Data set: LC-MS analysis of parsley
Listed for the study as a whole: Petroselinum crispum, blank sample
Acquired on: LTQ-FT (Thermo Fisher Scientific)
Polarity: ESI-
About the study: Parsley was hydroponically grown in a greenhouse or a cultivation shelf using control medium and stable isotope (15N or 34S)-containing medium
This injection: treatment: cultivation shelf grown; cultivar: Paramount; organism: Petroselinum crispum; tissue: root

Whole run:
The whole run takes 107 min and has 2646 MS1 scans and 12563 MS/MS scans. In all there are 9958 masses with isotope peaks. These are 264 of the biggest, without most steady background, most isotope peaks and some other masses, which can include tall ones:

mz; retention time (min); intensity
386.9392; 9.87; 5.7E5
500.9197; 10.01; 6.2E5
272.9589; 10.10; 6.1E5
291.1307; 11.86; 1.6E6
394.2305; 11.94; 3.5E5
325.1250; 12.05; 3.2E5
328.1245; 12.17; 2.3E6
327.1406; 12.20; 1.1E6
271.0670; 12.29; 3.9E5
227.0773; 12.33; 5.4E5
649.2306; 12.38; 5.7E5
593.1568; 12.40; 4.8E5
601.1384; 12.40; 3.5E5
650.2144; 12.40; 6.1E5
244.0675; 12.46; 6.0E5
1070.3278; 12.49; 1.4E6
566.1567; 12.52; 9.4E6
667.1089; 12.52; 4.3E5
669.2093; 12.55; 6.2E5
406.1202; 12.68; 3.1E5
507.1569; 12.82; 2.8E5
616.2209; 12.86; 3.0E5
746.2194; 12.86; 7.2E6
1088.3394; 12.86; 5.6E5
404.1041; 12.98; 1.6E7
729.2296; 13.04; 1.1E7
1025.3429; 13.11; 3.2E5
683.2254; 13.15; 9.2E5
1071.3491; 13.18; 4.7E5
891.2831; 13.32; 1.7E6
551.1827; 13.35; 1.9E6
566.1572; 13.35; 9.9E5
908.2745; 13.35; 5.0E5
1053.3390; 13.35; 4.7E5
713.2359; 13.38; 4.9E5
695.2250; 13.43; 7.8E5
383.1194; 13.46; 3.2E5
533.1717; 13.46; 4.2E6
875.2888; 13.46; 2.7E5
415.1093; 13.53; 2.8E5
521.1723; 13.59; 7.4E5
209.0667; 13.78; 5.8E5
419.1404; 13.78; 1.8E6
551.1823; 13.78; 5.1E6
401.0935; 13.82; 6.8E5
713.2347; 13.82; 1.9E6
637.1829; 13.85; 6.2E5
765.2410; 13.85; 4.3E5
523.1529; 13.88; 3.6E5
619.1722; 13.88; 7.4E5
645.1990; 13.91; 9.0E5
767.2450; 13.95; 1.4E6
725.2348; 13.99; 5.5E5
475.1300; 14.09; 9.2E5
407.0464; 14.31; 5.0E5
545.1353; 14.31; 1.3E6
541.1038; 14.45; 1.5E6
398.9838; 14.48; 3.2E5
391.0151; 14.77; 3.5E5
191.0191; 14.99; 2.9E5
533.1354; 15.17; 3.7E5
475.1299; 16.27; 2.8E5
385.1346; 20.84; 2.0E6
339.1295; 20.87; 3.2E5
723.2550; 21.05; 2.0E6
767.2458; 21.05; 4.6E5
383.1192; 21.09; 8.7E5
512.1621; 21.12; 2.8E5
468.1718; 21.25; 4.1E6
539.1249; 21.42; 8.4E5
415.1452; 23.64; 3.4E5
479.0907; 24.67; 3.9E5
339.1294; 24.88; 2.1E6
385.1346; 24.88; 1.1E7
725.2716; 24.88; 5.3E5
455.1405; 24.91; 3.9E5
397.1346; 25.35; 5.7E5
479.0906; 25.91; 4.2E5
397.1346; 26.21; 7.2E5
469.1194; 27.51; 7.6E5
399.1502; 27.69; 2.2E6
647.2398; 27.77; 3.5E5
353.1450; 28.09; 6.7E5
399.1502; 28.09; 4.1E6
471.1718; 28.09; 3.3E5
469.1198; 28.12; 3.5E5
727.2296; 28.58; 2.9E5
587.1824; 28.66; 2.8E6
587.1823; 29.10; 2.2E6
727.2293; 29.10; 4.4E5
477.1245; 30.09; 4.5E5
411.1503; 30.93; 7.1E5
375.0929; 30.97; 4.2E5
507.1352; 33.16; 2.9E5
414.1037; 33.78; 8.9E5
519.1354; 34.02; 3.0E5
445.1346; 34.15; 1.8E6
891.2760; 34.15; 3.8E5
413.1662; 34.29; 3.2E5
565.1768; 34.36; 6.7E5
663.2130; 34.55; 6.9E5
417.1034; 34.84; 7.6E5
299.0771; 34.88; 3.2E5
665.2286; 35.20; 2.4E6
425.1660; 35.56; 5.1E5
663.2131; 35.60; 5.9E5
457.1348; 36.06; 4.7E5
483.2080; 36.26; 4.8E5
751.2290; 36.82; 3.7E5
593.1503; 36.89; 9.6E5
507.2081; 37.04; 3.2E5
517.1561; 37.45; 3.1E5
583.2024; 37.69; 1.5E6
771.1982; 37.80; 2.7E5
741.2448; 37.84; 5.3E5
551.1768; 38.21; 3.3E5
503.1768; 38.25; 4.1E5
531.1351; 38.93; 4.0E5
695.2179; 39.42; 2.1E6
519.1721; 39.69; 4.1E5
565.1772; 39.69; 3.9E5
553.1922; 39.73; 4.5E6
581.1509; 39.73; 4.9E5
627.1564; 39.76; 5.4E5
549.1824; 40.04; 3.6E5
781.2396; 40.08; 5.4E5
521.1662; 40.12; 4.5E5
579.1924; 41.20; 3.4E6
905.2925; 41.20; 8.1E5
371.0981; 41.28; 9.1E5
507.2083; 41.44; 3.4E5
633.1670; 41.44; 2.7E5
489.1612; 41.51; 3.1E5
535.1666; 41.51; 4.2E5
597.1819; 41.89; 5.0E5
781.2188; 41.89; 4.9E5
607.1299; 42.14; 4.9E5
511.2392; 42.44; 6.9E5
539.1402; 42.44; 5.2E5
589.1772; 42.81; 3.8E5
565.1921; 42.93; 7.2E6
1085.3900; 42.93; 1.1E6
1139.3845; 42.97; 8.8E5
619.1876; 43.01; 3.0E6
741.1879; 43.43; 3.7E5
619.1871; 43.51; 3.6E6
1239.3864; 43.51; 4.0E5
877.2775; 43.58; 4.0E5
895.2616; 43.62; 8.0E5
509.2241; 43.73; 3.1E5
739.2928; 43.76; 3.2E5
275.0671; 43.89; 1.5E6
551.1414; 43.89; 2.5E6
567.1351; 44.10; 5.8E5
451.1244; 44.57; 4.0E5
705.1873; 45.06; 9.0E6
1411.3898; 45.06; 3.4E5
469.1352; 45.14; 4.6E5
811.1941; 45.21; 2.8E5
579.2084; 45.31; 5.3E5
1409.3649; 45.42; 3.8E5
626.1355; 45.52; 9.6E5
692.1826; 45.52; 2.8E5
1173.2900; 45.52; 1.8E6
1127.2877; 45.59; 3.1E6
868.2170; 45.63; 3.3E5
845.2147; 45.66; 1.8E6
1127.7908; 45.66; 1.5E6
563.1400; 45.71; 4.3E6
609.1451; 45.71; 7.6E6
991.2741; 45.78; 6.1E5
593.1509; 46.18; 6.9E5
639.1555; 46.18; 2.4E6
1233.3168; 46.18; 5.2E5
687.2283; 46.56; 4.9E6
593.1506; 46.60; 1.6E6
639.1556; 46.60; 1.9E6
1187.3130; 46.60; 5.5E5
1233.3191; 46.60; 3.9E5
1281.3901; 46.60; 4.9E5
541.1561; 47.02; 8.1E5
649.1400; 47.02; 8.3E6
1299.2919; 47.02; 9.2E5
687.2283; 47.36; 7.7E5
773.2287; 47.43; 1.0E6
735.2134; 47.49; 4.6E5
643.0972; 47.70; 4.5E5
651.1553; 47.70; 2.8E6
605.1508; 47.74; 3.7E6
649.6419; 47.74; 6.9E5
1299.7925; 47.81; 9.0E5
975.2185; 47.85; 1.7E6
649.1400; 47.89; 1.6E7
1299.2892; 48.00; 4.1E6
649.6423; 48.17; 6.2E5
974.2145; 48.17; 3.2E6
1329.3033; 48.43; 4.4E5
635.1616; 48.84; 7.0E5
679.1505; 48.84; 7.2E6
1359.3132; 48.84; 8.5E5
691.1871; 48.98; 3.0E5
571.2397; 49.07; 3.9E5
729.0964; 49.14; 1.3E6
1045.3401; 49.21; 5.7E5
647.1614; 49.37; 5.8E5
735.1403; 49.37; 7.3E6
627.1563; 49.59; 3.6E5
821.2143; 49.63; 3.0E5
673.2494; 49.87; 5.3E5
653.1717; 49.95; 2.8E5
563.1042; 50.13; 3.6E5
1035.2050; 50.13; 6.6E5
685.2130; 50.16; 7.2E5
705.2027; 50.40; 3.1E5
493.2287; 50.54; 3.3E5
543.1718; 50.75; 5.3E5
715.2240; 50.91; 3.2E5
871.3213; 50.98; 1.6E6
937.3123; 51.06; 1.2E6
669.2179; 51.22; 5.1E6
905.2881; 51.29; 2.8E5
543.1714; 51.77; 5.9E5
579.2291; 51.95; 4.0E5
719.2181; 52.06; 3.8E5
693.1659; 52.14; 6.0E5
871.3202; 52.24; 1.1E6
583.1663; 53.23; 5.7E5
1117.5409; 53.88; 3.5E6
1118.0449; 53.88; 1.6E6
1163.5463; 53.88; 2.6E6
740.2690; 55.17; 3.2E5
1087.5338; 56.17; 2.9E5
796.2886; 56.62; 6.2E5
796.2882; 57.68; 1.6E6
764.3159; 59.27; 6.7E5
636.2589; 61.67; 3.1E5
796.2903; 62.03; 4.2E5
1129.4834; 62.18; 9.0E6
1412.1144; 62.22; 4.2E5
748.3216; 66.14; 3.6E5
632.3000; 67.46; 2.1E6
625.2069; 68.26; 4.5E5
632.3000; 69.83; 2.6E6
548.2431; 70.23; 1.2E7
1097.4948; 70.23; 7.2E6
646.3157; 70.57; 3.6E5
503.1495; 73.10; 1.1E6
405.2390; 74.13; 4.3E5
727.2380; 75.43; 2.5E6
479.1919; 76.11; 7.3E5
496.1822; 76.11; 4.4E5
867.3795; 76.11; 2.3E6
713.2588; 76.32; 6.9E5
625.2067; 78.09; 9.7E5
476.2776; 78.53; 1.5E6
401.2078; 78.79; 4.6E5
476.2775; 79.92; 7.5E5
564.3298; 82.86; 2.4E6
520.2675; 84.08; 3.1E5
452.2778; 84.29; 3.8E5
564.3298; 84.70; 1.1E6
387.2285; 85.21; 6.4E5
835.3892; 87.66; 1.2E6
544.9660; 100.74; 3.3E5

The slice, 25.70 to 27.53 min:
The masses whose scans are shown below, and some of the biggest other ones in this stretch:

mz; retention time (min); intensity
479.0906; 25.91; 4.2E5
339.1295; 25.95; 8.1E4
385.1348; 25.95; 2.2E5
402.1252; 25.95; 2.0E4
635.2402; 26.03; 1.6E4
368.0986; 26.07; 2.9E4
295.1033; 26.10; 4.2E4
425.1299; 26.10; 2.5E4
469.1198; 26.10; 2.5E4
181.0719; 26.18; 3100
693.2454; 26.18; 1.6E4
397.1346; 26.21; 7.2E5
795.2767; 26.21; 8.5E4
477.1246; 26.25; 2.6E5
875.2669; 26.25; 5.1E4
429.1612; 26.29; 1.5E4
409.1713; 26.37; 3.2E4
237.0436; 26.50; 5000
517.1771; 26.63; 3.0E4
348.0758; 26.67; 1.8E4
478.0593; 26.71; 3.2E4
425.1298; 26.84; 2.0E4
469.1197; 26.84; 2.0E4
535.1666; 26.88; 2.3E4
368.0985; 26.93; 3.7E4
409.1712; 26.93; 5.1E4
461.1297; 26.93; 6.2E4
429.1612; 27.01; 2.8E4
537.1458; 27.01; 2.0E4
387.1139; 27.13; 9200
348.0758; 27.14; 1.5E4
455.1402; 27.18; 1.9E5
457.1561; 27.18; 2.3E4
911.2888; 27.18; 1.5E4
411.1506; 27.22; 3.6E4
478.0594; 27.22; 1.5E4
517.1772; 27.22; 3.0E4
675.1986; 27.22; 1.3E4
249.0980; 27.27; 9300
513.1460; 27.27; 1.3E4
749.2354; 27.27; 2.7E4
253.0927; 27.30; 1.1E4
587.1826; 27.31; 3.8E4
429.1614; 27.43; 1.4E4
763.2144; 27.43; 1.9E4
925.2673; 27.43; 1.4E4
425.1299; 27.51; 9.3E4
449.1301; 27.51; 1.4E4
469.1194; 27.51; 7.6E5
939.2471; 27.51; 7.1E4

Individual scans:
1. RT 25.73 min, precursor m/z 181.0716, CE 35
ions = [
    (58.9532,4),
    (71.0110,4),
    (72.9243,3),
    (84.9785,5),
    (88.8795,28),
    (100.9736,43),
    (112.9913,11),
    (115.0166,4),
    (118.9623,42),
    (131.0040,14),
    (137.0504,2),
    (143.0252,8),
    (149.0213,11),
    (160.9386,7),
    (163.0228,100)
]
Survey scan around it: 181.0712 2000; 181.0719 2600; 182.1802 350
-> Ion formula probably C6H13O6-. Much of the strong signal is not assigned to this ion.

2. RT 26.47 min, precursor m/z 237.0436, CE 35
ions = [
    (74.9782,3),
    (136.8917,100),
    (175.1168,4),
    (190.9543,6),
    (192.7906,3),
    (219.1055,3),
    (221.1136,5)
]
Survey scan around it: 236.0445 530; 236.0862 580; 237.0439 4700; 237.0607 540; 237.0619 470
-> Likely inorganic or metal-containing ion. (p = 0.65)

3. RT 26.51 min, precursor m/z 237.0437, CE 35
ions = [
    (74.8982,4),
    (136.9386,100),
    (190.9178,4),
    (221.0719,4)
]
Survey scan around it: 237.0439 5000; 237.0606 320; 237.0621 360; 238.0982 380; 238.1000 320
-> Likely inorganic or metal-containing ion. (p = 0.65)

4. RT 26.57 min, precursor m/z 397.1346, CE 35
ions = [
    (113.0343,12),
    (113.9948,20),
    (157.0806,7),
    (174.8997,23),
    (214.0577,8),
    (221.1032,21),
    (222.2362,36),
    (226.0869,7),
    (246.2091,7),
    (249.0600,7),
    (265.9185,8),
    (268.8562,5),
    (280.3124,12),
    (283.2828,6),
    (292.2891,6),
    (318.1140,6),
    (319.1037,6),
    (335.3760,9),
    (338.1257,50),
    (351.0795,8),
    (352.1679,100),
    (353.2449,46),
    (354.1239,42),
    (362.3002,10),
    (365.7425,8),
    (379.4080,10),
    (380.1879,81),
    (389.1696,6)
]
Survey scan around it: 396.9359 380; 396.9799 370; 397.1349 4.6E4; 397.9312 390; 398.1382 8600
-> Ion formula probably C15H25O12-. This scan alone may not settle the call. Much of the strong signal is not assigned to this ion.

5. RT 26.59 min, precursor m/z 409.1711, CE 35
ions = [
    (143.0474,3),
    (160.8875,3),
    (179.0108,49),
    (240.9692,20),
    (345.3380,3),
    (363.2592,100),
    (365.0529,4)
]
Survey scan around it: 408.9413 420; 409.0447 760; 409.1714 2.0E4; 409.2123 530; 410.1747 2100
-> Composition C17H29O11-; not identified further. This scan alone may not settle the call. Much of the strong signal is not assigned to this ion.

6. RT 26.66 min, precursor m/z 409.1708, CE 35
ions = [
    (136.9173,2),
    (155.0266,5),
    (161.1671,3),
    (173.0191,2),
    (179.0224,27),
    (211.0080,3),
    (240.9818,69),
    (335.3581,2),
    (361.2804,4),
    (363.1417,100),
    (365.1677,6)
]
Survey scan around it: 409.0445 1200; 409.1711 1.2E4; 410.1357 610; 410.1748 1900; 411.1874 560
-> Ion formula probably C17H29O11-. This scan alone may not settle the call. Much of the strong signal is not assigned to this ion.

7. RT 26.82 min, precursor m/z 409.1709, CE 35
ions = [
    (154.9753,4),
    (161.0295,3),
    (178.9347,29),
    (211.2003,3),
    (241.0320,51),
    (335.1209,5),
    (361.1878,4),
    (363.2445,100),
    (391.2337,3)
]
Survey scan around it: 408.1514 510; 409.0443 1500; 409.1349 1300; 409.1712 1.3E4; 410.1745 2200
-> Ion formula probably C17H29O11-. This scan alone may not settle the call. Much of the strong signal is not assigned to this ion.

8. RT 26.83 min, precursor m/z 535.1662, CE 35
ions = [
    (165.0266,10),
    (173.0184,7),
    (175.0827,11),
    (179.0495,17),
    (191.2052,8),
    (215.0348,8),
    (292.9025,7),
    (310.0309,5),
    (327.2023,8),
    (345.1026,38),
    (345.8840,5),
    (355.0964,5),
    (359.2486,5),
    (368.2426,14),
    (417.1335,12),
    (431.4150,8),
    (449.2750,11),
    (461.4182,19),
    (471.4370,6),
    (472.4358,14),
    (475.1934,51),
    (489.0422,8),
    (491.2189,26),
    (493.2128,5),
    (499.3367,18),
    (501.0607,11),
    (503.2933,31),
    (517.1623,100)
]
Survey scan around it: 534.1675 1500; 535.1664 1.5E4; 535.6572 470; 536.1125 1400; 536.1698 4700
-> Ion formula probably C22H31O15-. Another ion of the same compound would help confirm this. Much of the strong signal is not assigned to this ion.

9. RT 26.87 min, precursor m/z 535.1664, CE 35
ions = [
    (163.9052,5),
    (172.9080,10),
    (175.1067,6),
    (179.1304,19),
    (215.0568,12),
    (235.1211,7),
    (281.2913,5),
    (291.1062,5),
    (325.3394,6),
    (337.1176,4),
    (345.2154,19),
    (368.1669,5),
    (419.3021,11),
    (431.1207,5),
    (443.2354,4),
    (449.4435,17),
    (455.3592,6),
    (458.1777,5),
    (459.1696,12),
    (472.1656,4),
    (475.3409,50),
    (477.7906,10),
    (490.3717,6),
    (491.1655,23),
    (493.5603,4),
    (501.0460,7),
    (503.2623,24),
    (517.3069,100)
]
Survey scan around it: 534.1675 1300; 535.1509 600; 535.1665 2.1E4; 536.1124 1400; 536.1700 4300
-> Ion formula probably C22H31O15-. Another ion of the same compound would help confirm this. Much of the strong signal is not assigned to this ion.

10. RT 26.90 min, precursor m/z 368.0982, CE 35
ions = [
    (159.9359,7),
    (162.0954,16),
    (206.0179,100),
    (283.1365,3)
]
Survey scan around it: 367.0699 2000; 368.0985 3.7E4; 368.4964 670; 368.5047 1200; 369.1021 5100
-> Composition C16H18NO9-; not identified further. This scan alone may not settle the call. Much of the strong signal is not assigned to this ion.

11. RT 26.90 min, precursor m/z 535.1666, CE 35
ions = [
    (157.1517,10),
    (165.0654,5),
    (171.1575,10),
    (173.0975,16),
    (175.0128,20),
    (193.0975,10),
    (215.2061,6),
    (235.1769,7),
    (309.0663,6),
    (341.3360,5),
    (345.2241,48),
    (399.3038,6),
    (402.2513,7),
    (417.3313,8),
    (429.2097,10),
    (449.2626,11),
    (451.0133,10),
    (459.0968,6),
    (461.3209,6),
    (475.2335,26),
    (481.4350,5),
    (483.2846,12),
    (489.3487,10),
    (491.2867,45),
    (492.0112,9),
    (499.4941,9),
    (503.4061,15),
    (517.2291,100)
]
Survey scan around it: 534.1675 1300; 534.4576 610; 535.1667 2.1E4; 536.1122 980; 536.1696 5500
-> Ion formula probably C22H31O15-. Another ion of the same compound would help confirm this. Much of the strong signal is not assigned to this ion.

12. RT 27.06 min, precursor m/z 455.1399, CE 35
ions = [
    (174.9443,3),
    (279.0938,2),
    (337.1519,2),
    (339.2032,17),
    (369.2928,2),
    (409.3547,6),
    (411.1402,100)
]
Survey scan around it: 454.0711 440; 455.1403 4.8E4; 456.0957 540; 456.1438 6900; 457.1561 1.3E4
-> Formula candidates: C20H28N2O6PS- 0.09.

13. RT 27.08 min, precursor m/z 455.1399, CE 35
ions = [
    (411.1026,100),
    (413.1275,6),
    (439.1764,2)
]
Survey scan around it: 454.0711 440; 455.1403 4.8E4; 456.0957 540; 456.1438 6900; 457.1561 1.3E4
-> Formula candidates: C22H23N4O5S- 0.19.

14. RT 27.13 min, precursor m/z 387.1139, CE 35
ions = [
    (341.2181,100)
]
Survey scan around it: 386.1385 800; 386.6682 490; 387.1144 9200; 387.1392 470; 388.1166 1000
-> Composition C13H23O13-; not identified further. This scan alone may not settle the call. Much of the strong signal is not assigned to this ion.

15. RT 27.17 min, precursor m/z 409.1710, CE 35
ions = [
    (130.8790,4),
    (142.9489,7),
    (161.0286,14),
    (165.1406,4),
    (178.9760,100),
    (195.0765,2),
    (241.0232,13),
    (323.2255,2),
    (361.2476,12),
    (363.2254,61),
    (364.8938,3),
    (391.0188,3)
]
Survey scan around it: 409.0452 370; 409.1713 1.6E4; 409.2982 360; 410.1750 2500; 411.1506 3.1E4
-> Composition C17H29O11-; not identified further. This scan alone may not settle the call. Much of the strong signal is not assigned to this ion.

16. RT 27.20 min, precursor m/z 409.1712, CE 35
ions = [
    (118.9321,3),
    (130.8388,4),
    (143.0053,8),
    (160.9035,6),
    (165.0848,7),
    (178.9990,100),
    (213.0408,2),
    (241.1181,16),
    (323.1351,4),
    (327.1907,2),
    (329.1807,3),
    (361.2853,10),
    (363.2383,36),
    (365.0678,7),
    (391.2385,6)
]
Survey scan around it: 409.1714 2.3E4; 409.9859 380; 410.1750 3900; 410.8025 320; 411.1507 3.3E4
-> Composition C17H29O11-; not identified further. This scan alone may not settle the call. (p = 0.92)

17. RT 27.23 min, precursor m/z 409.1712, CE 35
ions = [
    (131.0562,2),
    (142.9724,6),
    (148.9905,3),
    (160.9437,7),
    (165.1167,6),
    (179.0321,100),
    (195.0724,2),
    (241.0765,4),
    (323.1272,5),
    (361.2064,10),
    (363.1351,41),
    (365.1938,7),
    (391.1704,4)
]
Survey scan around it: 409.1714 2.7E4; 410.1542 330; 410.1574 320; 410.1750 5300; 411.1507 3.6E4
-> Composition C17H29O11-; not identified further. This scan alone may not settle the call. Much of the strong signal is not assigned to this ion.

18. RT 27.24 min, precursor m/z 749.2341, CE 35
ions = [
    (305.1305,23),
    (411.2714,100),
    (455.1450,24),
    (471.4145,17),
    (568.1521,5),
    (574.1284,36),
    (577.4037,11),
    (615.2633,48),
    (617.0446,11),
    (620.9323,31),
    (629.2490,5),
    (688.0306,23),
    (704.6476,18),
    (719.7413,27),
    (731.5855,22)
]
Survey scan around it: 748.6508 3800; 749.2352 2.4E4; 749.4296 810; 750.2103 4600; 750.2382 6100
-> Formula candidates: C22H46N4O22P- 0.42.

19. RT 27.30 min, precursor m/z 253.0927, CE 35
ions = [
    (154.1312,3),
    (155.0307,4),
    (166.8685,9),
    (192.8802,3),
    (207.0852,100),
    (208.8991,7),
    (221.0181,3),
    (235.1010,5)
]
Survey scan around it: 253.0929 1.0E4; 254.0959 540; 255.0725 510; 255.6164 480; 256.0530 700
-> Ion formula probably C9H17O8-.

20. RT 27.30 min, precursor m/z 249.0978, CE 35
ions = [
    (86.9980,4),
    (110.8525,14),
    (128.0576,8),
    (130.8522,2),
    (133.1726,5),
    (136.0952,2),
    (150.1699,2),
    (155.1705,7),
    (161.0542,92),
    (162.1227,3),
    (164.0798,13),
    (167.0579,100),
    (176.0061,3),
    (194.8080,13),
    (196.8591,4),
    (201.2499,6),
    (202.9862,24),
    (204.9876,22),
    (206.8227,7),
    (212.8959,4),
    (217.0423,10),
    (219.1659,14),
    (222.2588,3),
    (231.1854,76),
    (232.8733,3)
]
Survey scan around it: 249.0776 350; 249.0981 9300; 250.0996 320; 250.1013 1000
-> Ion formula probably C10H17O7-. Much of the strong signal is not assigned to this ion.

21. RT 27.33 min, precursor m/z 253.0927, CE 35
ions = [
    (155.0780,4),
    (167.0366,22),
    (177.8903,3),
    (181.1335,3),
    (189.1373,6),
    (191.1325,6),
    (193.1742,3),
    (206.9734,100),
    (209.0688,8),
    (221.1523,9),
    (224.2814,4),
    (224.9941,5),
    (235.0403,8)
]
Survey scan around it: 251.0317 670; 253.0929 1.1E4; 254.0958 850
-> Ion formula probably C9H17O8-. This scan alone may not settle the call. Much of the strong signal is not assigned to this ion.

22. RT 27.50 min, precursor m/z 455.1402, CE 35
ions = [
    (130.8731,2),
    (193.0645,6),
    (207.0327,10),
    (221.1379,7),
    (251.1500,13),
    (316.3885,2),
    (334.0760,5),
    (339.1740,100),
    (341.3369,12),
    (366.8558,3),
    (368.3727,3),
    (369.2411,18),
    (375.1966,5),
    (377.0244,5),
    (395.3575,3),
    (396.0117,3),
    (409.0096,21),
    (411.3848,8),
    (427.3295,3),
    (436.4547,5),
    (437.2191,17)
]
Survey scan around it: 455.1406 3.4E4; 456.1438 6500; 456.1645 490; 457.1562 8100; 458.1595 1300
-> Formula candidates: C20H28N2O6PS- 0.10.

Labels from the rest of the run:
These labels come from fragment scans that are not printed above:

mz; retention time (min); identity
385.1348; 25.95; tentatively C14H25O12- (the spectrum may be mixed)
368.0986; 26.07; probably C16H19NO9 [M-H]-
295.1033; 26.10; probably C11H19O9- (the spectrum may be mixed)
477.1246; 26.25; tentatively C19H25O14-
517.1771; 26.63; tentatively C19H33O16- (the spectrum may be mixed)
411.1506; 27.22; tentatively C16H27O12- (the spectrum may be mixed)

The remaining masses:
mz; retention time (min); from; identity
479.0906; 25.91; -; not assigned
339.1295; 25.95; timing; probably [M-H]- of the molecule that gives 385.1348 (tentatively C13H24O10)
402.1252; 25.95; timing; probably [M+NO3]- of the molecule that gives 385.1348 (tentatively C13H24O10)
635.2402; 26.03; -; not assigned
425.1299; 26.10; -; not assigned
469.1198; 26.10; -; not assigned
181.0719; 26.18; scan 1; tentatively C6H13O6- (the spectrum may be mixed)
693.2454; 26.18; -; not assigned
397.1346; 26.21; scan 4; tentatively C15H25O12- (the spectrum may be mixed)
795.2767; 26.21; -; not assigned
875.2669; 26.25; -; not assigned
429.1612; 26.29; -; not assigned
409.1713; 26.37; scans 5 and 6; probably C17H29O11- (the spectrum may be mixed)
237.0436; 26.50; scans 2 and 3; probably an inorganic or metal-containing ion
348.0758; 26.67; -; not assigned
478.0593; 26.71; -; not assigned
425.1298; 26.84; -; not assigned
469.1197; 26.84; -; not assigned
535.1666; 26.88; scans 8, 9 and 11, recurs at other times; tentatively C22H31O15- (the spectrum may be mixed) (perhaps background, or a peak's tail)
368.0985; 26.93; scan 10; probably C16H18NO9- (the spectrum may be mixed)
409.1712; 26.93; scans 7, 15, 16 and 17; tentatively C17H29O11- (the spectrum may be mixed)
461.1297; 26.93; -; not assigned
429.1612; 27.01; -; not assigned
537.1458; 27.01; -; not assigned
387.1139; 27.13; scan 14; probably C13H23O13- (the spectrum may be mixed)
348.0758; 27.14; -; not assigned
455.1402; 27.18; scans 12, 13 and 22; not assigned
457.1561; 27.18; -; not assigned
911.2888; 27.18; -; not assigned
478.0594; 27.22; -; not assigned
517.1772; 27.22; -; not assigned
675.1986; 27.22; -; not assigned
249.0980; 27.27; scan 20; tentatively C10H17O7- (the spectrum may be mixed)
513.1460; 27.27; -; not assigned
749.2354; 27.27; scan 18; not assigned
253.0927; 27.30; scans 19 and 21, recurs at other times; tentatively C9H17O8- (perhaps background, or a peak's tail)
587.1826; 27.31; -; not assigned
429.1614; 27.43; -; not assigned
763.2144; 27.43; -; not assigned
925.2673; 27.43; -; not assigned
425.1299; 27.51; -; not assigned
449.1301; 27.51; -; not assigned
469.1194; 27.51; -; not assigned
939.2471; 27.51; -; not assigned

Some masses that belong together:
- At 25.95 min, 3 masses probably come from one molecule, C13H24O10: 385.1348 [M+HCOO]-, 339.1295 [M-H]- and 402.1252 [M+NO3]-.